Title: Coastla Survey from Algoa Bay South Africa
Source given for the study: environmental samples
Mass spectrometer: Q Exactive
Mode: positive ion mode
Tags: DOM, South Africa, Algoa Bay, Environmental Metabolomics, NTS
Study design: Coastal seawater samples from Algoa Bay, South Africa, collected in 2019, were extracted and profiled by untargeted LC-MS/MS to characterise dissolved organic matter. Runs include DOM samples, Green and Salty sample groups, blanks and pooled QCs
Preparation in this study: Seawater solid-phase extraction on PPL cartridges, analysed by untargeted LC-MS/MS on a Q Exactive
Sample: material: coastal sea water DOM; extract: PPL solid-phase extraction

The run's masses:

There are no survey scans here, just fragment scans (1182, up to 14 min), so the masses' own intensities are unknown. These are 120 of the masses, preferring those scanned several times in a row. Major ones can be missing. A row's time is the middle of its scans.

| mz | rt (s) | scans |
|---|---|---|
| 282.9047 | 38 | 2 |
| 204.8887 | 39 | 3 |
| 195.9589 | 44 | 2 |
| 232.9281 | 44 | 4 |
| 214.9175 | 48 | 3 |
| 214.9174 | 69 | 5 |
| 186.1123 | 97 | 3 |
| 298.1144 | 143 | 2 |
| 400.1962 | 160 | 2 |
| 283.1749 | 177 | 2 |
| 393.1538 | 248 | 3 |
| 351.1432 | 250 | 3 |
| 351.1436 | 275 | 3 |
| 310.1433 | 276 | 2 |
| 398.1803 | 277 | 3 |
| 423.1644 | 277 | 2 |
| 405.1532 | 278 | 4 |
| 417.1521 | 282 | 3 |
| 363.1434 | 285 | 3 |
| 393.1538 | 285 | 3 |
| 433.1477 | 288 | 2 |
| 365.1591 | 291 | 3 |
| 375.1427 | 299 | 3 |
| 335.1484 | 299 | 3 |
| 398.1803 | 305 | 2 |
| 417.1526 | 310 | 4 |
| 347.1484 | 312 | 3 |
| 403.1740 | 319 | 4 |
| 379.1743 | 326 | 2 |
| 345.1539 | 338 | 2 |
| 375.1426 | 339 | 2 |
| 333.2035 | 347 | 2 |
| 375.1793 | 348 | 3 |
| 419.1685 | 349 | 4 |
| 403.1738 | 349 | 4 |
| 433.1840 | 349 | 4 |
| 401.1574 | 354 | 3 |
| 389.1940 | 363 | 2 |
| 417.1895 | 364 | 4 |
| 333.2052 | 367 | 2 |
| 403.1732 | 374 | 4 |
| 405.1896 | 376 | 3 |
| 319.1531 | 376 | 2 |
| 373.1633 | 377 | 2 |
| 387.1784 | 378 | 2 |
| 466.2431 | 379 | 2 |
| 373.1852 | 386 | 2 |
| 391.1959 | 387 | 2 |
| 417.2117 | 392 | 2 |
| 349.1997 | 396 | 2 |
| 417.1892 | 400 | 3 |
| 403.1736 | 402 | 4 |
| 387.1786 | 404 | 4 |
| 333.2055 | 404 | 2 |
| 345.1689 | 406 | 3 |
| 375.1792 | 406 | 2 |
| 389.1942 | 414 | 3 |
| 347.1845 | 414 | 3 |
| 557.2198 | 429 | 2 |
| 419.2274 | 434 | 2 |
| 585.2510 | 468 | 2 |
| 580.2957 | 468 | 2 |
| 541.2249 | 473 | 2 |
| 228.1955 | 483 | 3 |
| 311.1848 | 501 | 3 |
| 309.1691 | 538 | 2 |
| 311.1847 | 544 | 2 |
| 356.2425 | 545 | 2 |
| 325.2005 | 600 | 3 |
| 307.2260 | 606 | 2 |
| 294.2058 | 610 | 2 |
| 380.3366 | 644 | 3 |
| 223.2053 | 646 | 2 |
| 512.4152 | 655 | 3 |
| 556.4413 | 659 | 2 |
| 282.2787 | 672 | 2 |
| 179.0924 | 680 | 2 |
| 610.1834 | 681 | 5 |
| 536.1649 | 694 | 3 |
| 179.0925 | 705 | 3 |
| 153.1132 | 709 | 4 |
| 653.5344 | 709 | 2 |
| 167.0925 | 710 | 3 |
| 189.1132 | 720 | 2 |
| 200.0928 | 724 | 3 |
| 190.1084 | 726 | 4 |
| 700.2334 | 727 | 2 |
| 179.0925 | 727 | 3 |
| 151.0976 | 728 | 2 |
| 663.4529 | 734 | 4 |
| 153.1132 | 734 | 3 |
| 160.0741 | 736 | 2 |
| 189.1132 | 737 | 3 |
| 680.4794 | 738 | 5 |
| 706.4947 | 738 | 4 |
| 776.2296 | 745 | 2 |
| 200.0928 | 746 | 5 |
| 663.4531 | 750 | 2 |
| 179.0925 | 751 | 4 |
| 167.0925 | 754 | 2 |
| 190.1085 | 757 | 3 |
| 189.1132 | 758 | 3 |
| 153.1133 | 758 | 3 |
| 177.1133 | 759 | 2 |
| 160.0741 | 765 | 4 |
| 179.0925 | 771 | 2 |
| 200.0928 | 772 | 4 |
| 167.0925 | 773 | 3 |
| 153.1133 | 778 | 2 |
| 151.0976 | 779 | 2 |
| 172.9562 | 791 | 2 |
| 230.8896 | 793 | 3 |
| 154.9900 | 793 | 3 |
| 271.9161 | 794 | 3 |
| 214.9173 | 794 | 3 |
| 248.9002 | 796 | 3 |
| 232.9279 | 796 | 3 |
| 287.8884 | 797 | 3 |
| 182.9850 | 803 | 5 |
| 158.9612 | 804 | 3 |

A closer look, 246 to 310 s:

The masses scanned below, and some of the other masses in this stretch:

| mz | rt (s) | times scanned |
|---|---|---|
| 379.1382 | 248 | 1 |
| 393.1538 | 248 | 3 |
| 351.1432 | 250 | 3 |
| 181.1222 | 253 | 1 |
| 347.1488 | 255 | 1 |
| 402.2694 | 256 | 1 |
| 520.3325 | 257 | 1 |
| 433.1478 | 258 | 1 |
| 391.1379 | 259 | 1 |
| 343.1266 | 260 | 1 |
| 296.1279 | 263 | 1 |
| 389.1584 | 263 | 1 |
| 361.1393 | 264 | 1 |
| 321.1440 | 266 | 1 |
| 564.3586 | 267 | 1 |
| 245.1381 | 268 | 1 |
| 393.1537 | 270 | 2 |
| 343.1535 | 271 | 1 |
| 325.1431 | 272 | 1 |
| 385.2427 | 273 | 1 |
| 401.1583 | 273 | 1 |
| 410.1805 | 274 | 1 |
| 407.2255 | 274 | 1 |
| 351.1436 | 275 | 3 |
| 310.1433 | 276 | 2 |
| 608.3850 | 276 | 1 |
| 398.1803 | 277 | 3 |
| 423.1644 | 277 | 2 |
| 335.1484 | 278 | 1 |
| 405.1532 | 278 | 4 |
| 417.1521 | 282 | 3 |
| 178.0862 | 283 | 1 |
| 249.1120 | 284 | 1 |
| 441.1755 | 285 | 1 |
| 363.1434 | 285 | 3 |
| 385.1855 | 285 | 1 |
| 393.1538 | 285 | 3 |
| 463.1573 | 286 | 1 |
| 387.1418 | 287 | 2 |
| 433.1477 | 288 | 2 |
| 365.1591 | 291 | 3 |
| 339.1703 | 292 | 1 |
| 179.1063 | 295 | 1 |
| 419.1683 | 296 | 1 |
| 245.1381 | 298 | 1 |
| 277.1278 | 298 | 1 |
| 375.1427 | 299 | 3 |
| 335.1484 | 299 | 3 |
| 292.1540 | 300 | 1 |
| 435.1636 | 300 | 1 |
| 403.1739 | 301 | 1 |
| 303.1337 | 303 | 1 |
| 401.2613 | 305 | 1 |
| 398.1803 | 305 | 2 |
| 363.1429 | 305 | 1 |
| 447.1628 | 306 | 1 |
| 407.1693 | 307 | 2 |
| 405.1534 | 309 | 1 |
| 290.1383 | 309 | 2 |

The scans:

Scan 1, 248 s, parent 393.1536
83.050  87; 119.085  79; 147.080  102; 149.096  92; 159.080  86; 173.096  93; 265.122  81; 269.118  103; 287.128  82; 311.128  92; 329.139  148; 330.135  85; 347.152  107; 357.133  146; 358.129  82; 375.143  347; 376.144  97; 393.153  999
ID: Ion C20H25O8+, likely [M+H]+ of C20H24O8; structure open.
Fragment ions:
83.050 C5H7O+
119.085 C9H11+
147.080 C10H11O+
149.096 C10H13O+
159.080 C11H11O+
173.096 C12H13O+
265.122 C18H17O2+
269.118 C17H17O3+
287.128 C17H19O4+
311.128 C19H19O4+
329.139 C19H21O5+ (loss of CH2O2 + H2O)
357.133 C20H21O6+ (loss of 2 H2O)
375.143 C20H23O7+ (loss of H2O)
393.153 C20H25O8+ precursor
Structure candidates for C20H24O8 [M+H]+, most likely first:
CC1=CC(=O)C(O)C2(C)C1CC1OC(=O)CC3C4(CO4)C(O)C4(O)COC13C42 (0.07)
CC1=CC(=O)C(O)C2(C)C1C(O)C1OC(=O)CC3C(C)C4(O)C(=O)OCC31C42 (0.04)
CC1=CC(=O)C(O)C2(C)C1CC1OC(=O)C(C)C(CC(=O)O)C13COC(=O)C23 (0.04)
something else (0.85)

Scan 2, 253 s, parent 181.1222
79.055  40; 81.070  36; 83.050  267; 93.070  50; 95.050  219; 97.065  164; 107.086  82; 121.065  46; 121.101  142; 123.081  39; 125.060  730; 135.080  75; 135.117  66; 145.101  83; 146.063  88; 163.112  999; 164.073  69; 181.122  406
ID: Ion C11H17O2+, likely [M+H]+ of C11H16O2; structure open.
Fragment ions:
79.055 C6H7+
83.050 C5H7O+ (loss of C6H10O)
93.070 C7H9+ (loss of C4H8O2)
95.050 C6H7O+ (loss of C5H10O)
97.065 C6H9O+ (loss of C5H8O)
107.086 C8H11+ (loss of C3H6O2)
121.065 C8H9O+ (loss of C3H8O)
121.101 C9H13+ (loss of C2H4O2)
125.060 C7H9O2+ (loss of C4H8)
135.080 C9H11O+ (loss of C2H6O)
135.117 C10H15+ (loss of CH2O2)
145.101 C11H13+ (loss of 2 H2O)
163.112 C11H15O+ (loss of H2O)
181.122 C11H17O2+ precursor
Structure candidates for C11H16O2 [M+H]+, most likely first:
3-methyl-1-(7-oxabicyclo[2.2.1]heptan-2-yl)but-2-en-1-one, CC(C)=CC(=O)C1CC2CCC1O2 (0.10)
2,2-dimethyl-5,6,7,8-tetrahydro-3H-chromen-4-one, CC1(C)CC(=O)C2=C(CCCC2)O1 (0.06)
CC(C)=CC(=O)CC1CCCC1=O (in silico) (0.03)
something else (0.81)

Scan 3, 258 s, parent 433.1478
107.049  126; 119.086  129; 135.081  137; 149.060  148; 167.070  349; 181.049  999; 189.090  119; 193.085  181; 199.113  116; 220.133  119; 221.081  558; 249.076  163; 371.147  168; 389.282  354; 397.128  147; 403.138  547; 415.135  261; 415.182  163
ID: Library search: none. Tentative formulas, best first: C16H26N4O8P+ 0.14. Precursor loses CH2O to 403.138, 2 H2O to 397.128. By mass alone: 135.081 C9H11O+, 119.086 C9H11+, 107.049 C7H7O+.

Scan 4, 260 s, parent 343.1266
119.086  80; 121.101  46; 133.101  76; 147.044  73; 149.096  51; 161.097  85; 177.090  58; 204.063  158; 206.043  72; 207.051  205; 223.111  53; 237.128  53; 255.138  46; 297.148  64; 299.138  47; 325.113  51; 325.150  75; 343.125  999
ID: The ion is C16H20N2NaO5+. Another ion of the same compound would help confirm this.
Fragment ions:
119.086 C9H11+
121.101 C9H13+
133.101 C10H13+
147.044 C9H7O2+
149.096 C10H13O+
161.097 C11H13O+
177.090 C11H13O2+
204.063 C9H11NNaO3+
206.043 C8H9NNaO4+
207.051 C8H10NNaO4+•
223.111 C14H16NaO+
299.138 C15H20N2NaO3+ (loss of CO2)
343.125 C16H20N2NaO5+ precursor

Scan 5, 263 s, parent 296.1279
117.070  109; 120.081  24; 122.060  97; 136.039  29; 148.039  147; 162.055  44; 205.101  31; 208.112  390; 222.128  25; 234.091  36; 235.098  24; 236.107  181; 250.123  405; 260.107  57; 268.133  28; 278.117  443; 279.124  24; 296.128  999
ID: The ion is C18H18NO3+.
Fragment ions:
117.070 C9H9+
120.081 C8H10N+
122.060 C7H8NO+
136.039 C7H6NO2+
148.039 C8H6NO2+
162.055 C9H8NO2+
205.101 C16H13+ (loss of C2H5NO3)
208.112 C15H14N+ (loss of C3H4O3)
222.128 C16H16N+ (loss of C2H2O3)
234.091 C16H12NO+ (loss of C2H6O2)
236.107 C16H14NO+ (loss of C2H4O2)
250.123 C17H16NO+ (loss of CH2O2)
260.107 C18H14NO+ (loss of 2 H2O)
268.133 C17H18NO2+ (loss of CO)
278.117 C18H16NO2+ (loss of H2O)
296.128 C18H18NO3+ precursor

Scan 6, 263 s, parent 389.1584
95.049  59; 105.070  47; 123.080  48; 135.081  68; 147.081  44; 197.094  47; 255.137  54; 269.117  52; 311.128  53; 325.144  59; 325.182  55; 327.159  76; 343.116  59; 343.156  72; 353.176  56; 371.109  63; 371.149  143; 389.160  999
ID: The ion is C21H25O7+.
Fragment ions:
95.049 C6H7O+
105.070 C8H9+
123.080 C8H11O+
135.081 C9H11O+
147.081 C10H11O+
269.117 C17H17O3+
311.128 C19H19O4+ (loss of C2H6O3)
325.144 C20H21O4+ (loss of CH2O2 + H2O)
327.159 C20H23O4+ (loss of CH2O3)
343.156 C20H23O5+ (loss of CH2O2)
371.149 C21H23O6+ (loss of H2O)
389.160 C21H25O7+ precursor
Structure candidates for C21H24O7 [M+H]+, most likely first:
11,12-Epoxypukalide, C=C(C)C1CCC23OC2C(CC2(C)OC2c2cc(C(=O)OC)c(o2)C1)OC3=O (0.06)
COC1=CC(=O)C2CC3OC(=O)CC4C(C)=C(OC)C(=O)C(C2(C)C1=O)C34C (0.04)
something else (0.90)

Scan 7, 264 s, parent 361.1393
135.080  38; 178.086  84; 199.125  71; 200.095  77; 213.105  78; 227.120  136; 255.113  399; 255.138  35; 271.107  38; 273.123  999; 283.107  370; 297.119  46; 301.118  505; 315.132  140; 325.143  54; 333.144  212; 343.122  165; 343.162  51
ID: Ion C18H21N2O6+, likely [M+H]+ of C18H20N2O6; structure open.
Fragment ions:
178.086 C10H12NO2+
255.113 C15H15N2O2+
273.123 C15H17N2O3+ (loss of C3H4O3)
283.107 C16H15N2O3+ (loss of C2H6O3)
301.118 C16H17N2O4+ (loss of C2H4O2)
333.144 C17H21N2O5+ (loss of CO)
Structure candidates for C18H20N2O6 [M+H]+, most likely first:
CC1=C(CCC(=O)O)C(=Cc2[nH]c(C=O)c(C)c2CCC(=O)O)NC1=O (in silico) (0.09)
Cc1c(-c2[nH]c(C=O)c(CCC(=O)O)c2C)[nH]c(C=O)c1CCC(=O)O (in silico) (0.03)
Cc1c(C=O)[nH]c(-c2[nH]c(C=O)c(C)c2CCC(=O)O)c1CCC(=O)O (in silico) (0.03)
something else (0.85)

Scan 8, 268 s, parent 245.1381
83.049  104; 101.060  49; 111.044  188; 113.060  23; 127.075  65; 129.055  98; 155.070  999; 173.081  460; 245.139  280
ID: The ion is C12H21O5+.
Fragment ions:
83.049 C5H7O+
101.060 C5H9O2+
111.044 C6H7O2+
127.075 C7H11O2+
129.055 C6H9O3+
155.070 C8H11O3+ (loss of C4H10O2)
173.081 C8H13O4+ (loss of C4H8O)
245.139 C12H21O5+ precursor

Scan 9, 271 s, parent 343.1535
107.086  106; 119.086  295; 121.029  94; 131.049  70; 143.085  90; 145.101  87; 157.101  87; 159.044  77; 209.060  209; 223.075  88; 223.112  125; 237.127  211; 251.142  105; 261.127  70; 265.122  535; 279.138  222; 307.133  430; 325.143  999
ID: The ion is C20H23O5+.
Fragment ions:
107.086 C8H11+
119.086 C9H11+
121.029 C7H5O2+
131.049 C9H7O+
143.085 C11H11+
145.101 C11H13+
157.101 C12H13+
159.044 C10H7O2+
209.060 C14H9O2+
223.075 C15H11O2+
223.112 C16H15O+
237.127 C17H17O+
261.127 C19H17O+
265.122 C18H17O2+ (loss of C2H6O3)
279.138 C19H19O2+ (loss of CH2O2 + H2O)
307.133 C20H19O3+ (loss of 2 H2O)
325.143 C20H21O4+ (loss of H2O)

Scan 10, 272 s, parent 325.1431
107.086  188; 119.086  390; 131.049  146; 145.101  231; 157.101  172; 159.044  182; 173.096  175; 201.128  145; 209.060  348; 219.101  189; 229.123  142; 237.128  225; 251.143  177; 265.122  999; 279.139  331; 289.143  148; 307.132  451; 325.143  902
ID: The ion is C20H21O4+.
Fragment ions:
107.086 C8H11+
119.086 C9H11+
131.049 C9H7O+
145.101 C11H13+
157.101 C12H13+
159.044 C10H7O2+
173.096 C12H13O+
201.128 C14H17O+
209.060 C14H9O2+
219.101 C13H15O3+
229.123 C15H17O2+ (loss of C5H4O2)
237.128 C17H17O+ (loss of C3H4O3)
251.143 C18H19O+ (loss of C2H2O3)
265.122 C18H17O2+ (loss of C2H4O2)
279.139 C19H19O2+ (loss of CH2O2)
307.132 C20H19O3+ (loss of H2O)
325.143 C20H21O4+ precursor

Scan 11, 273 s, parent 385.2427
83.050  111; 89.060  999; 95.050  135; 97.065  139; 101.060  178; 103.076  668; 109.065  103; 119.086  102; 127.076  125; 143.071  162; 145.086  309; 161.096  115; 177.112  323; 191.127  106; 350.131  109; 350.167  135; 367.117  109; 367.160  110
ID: Tentative composition C17H37O9+.
Fragment ions:
83.050 C5H7O+
89.060 C4H9O2+
95.050 C6H7O+
97.065 C6H9O+
101.060 C5H9O2+
103.076 C5H11O2+
109.065 C7H9O+
119.086 C9H11+
127.076 C7H11O2+
143.071 C7H11O3+
145.086 C7H13O3+
161.096 C11H13O+
177.112 C8H17O4+
191.127 C9H19O4+
Structure candidates for C17H36O9 [M+H]+, most likely first:
COCCOCCOCCOCCOCCOCCOCCOCCO (0.38)
OCCOCCCOCCOCCOCCOCCOCCOCCO (in silico) (0.03)
something else (0.59)

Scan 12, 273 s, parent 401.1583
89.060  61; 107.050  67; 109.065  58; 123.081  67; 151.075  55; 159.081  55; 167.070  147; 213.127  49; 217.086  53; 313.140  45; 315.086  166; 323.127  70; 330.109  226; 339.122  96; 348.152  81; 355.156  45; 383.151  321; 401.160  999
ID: Tentative composition C22H25O7+.
Fragment ions:
89.060 C4H9O2+
107.050 C7H7O+
109.065 C7H9O+
123.081 C8H11O+
151.075 C9H11O2+
159.081 C11H11O+
167.070 C9H11O3+
213.127 C15H17O+
217.086 C13H13O3+
315.086 C17H15O6+ (loss of C5H10O)
323.127 C20H19O4+ (loss of C2H6O3)
330.109 C18H18O6+•
355.156 C21H23O5+ (loss of CH2O2)
383.151 C22H23O6+ (loss of H2O)
401.160 C22H25O7+ precursor

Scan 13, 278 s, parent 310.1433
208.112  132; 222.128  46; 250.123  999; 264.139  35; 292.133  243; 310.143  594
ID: Ion C19H20NO3+, likely [M+H]+ of C19H19NO3; structure open.
Fragment ions:
208.112 C15H14N+
222.128 C16H16N+ (loss of C3H4O3)
250.123 C17H16NO+ (loss of C2H4O2)
292.133 C19H18NO2+ (loss of H2O)
310.143 C19H20NO3+ precursor

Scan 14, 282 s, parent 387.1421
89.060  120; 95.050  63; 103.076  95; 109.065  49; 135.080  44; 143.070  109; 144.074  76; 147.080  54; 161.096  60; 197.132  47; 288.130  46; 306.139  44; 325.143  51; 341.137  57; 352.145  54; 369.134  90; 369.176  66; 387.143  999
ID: Ion C19H24NaO7+, likely [M+Na]+ of C19H24O7; structure open. Another ion of the same compound would help confirm this.
Fragment ions:
89.060 C4H9O2+
95.050 C6H7O+
103.076 C5H11O2+
109.065 C7H9O+
135.080 C9H11O+
143.070 C7H11O3+
147.080 C10H11O+
161.096 C11H13O+
197.132 C15H17+
325.143 C18H22NaO4+ (loss of CH2O3)
341.137 C18H22NaO5+ (loss of CH2O2)
387.143 C19H24NaO7+ precursor

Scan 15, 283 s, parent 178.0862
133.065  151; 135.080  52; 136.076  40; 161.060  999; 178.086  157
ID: The ion is C10H12NO2+.
Fragment ions:
133.065 C9H9O+ (loss of CH3NO)
135.080 C9H11O+ (loss of HNCO)
161.060 C10H9O2+ (loss of NH3)
178.086 C10H12NO2+ precursor

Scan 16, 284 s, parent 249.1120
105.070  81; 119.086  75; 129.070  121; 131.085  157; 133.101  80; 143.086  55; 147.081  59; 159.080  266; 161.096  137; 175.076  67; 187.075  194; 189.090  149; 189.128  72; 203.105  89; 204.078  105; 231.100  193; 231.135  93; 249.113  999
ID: The ion is C14H17O4+.
Fragment ions:
105.070 C8H9+
119.086 C9H11+
129.070 C10H9+
131.085 C10H11+
133.101 C10H13+
143.086 C11H11+
147.081 C10H11O+
159.080 C11H11O+ (loss of C3H6O3)
161.096 C11H13O+ (loss of C3H4O3)
175.076 C11H11O2+ (loss of C3H6O2)
187.075 C12H11O2+ (loss of C2H6O2)
189.090 C12H13O2+ (loss of C2H4O2)
204.078 C12H12O3+•
249.113 C14H17O4+ precursor

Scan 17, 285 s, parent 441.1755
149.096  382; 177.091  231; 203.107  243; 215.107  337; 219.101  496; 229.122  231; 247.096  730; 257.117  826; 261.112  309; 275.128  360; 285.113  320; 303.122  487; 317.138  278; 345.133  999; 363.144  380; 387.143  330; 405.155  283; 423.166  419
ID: Ion C21H29O10+, likely [M+H]+ of C21H28O10; structure open.
Fragment ions:
149.096 C10H13O+
177.091 C11H13O2+
203.107 C13H15O2+
215.107 C14H15O2+
219.101 C13H15O3+
247.096 C14H15O4+
257.117 C16H17O3+
261.112 C15H17O4+
275.128 C16H19O4+
303.122 C17H19O5+
317.138 C18H21O5+
345.133 C19H21O6+
363.144 C19H23O7+ (loss of C2H6O3)
387.143 C21H23O7+ (loss of 3 H2O)
405.155 C21H25O8+ (loss of 2 H2O)
423.166 C21H27O9+ (loss of H2O)

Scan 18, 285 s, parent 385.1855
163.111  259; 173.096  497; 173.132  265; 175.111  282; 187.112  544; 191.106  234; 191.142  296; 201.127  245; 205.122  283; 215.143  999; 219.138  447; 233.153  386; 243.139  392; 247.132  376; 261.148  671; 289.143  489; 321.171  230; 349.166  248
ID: Ion C19H29O8+, likely [M+H]+ of C19H28O8; structure open. Class: Prenol lipids.
Fragment ions:
163.111 C11H15O+
173.096 C12H13O+
173.132 C13H17+
175.111 C12H15O+
187.112 C13H15O+
191.106 C12H15O2+
191.142 C13H19O+
205.122 C13H17O2+
215.143 C15H19O+
219.138 C14H19O2+
233.153 C15H21O2+
243.139 C16H19O2+
261.148 C16H21O3+
289.143 C17H21O4+
321.171 C18H25O5+ (loss of CH2O2 + H2O)
349.166 C19H25O6+ (loss of 2 H2O)

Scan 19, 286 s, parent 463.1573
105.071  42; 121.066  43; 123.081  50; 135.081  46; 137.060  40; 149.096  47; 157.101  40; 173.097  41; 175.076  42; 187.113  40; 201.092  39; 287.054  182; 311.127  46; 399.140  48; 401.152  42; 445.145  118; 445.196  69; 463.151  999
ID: Comes out with scan 17, and together they fit one molecule, C21H28O10, as [M+H]+ there and [M+Na]+ here. From this scan alone: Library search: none. No formula scored well. By mass alone: 157.101 C12H13+, 135.081 C9H11O+, 123.081 C8H11O+, 121.066 C8H9O+, 105.071 C8H9+.

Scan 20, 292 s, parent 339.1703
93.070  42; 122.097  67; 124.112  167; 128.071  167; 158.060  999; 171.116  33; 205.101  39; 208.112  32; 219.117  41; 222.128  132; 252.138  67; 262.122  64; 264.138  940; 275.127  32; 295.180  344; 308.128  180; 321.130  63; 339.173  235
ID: Ion C20H23N2O3+, likely [M+H]+ of C20H22N2O3; structure open.
Fragment ions:
93.070 C7H9+
122.097 C8H12N+
124.112 C8H14N+
128.071 C6H10NO2+
158.060 C10H8NO+
219.117 C17H15+
222.128 C16H16N+
252.138 C17H18NO+ (loss of C3H5NO2)
262.122 C18H16NO+ (loss of C2H7NO2)
264.138 C18H18NO+ (loss of C2H5NO2)
295.180 C19H23N2O+ (loss of CO2)
308.128 C19H18NO3+ (loss of CH5N)
339.173 C20H23N2O3+ precursor

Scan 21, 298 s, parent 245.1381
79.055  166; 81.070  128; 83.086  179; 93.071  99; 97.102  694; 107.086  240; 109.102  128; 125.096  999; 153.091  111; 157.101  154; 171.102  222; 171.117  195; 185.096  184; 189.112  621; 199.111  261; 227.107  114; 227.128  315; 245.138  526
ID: The ion is C12H21O5+.
Fragment ions:
79.055 C6H7+
81.070 C6H9+
83.086 C6H11+
93.071 C7H9+
97.102 C7H13+
107.086 C8H11+
109.102 C8H13+
125.096 C8H13O+
153.091 C9H13O2+ (loss of C3H8O3)
171.102 C9H15O3+ (loss of C3H6O2)
189.112 C9H17O4+ (loss of C3H4O)
227.128 C12H19O4+ (loss of H2O)
245.138 C12H21O5+ precursor

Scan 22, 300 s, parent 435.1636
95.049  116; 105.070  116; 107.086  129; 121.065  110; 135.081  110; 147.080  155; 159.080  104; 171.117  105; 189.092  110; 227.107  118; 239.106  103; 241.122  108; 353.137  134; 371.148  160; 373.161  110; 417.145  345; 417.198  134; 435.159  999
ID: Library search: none. No formula scored well. Precursor loses CH2O2 + H2O to 371.148. By mass alone: 171.117 C13H15+, 135.081 C9H11O+, 107.086 C8H11+, 105.070 C8H9+, 95.049 C6H7O+.

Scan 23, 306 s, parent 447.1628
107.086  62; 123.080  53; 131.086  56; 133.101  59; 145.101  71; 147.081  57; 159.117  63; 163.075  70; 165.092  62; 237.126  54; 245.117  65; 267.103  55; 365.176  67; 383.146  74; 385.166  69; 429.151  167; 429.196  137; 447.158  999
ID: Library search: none. No formula scored well. By mass alone: 159.117 C12H15+, 145.101 C11H13+, 133.101 C10H13+, 131.086 C10H11+, 107.086 C8H11+.

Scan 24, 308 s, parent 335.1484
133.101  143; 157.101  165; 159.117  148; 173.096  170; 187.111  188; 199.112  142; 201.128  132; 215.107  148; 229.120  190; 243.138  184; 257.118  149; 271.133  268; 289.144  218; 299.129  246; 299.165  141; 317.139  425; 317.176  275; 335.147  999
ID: Ion C18H23O6+, likely [M+H]+ of C18H22O6; structure open.
Fragment ions:
133.101 C10H13+
157.101 C12H13+
159.117 C12H15+
173.096 C12H13O+
187.111 C13H15O+
199.112 C14H15O+
201.128 C14H17O+
215.107 C14H15O2+
243.138 C16H19O2+ (loss of C2H4O4)
257.118 C16H17O3+ (loss of C2H6O3)
271.133 C17H19O3+ (loss of CH2O2 + H2O)
289.144 C17H21O4+ (loss of CH2O2)
299.129 C18H19O4+ (loss of 2 H2O)
317.139 C18H21O5+ (loss of H2O)
335.147 C18H23O6+ precursor

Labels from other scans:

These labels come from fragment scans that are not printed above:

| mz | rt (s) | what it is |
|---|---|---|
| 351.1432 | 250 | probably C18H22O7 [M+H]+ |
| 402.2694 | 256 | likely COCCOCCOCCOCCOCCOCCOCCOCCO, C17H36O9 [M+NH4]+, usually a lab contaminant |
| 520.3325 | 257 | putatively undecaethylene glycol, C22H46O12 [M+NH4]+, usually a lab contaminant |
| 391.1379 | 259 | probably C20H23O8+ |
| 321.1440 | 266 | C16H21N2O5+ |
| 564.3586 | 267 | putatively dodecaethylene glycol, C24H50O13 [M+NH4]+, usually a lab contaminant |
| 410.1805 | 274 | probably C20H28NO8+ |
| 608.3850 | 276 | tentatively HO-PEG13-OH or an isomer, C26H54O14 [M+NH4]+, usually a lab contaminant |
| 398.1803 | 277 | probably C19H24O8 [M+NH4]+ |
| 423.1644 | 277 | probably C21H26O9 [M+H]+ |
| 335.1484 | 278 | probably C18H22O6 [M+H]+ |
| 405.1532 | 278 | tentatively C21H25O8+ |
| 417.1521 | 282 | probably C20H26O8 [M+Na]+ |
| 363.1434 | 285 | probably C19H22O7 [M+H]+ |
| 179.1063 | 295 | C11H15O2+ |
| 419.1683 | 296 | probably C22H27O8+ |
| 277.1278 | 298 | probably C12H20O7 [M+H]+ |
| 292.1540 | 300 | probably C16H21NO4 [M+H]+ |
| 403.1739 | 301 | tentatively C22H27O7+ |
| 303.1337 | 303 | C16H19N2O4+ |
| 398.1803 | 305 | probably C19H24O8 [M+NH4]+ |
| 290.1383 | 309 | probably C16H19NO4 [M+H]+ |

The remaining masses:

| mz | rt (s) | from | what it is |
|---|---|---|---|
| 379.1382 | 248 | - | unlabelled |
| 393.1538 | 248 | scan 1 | probably C20H24O8 [M+H]+ |
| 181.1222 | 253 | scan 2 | probably C11H16O2 [M+H]+ |
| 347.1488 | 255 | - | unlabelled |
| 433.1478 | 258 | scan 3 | unlabelled |
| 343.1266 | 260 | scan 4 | probably C16H20N2NaO5+ |
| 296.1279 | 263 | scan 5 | C18H18NO3+ |
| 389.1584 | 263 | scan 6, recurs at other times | C21H25O7+ (perhaps background, or a peak's tail) |
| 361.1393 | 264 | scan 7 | probably C18H20N2O6 [M+H]+ |
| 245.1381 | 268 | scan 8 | C12H21O5+ |
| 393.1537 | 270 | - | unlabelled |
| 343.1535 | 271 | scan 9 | C20H23O5+ |
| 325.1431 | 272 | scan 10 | C20H21O4+ |
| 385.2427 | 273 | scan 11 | tentatively C17H37O9+ |
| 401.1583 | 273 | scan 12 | tentatively C22H25O7+ |
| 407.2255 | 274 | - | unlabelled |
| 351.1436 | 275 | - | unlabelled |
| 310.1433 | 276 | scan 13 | probably C19H19NO3 [M+H]+ |
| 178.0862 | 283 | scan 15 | C10H12NO2+ |
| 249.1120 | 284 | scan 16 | C14H17O4+ |
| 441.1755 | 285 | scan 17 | probably C21H28O10 [M+H]+ |
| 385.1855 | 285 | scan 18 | probably C19H28O8 [M+H]+ |
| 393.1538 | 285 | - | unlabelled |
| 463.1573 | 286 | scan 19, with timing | probably [M+Na]+ of the molecule that gives 441.1755 (C21H28O10) |
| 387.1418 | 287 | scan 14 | probably C19H24O7 [M+Na]+ |
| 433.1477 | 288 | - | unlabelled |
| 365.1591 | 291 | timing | probably [M+H]+ of the molecule that gives 387.1418 (C19H24O7) |
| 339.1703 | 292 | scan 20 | probably C20H22N2O3 [M+H]+ |
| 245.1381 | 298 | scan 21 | C12H21O5+ |
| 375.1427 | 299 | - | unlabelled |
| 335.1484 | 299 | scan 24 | probably C18H22O6 [M+H]+ |
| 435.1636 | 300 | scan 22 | unlabelled |
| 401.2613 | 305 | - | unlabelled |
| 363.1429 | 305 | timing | probably [M+H-H2O]+ of the molecule that gives 398.1803 (C19H24O8) |
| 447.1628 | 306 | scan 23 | unlabelled |
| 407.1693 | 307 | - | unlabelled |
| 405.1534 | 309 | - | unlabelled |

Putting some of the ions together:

- At 285 s, 2 masses probably come from one molecule, C21H28O10: 441.1755 [M+H]+ and 463.1573 [M+Na]+.
- At 287 s, 2 masses probably come from one molecule, C19H24O7: 387.1418 [M+Na]+ and 365.1591 [M+H]+.
- At 305 s, 2 masses probably come from one molecule, C19H24O8: 398.1803 [M+NH4]+ and 363.1429 [M+H-H2O]+.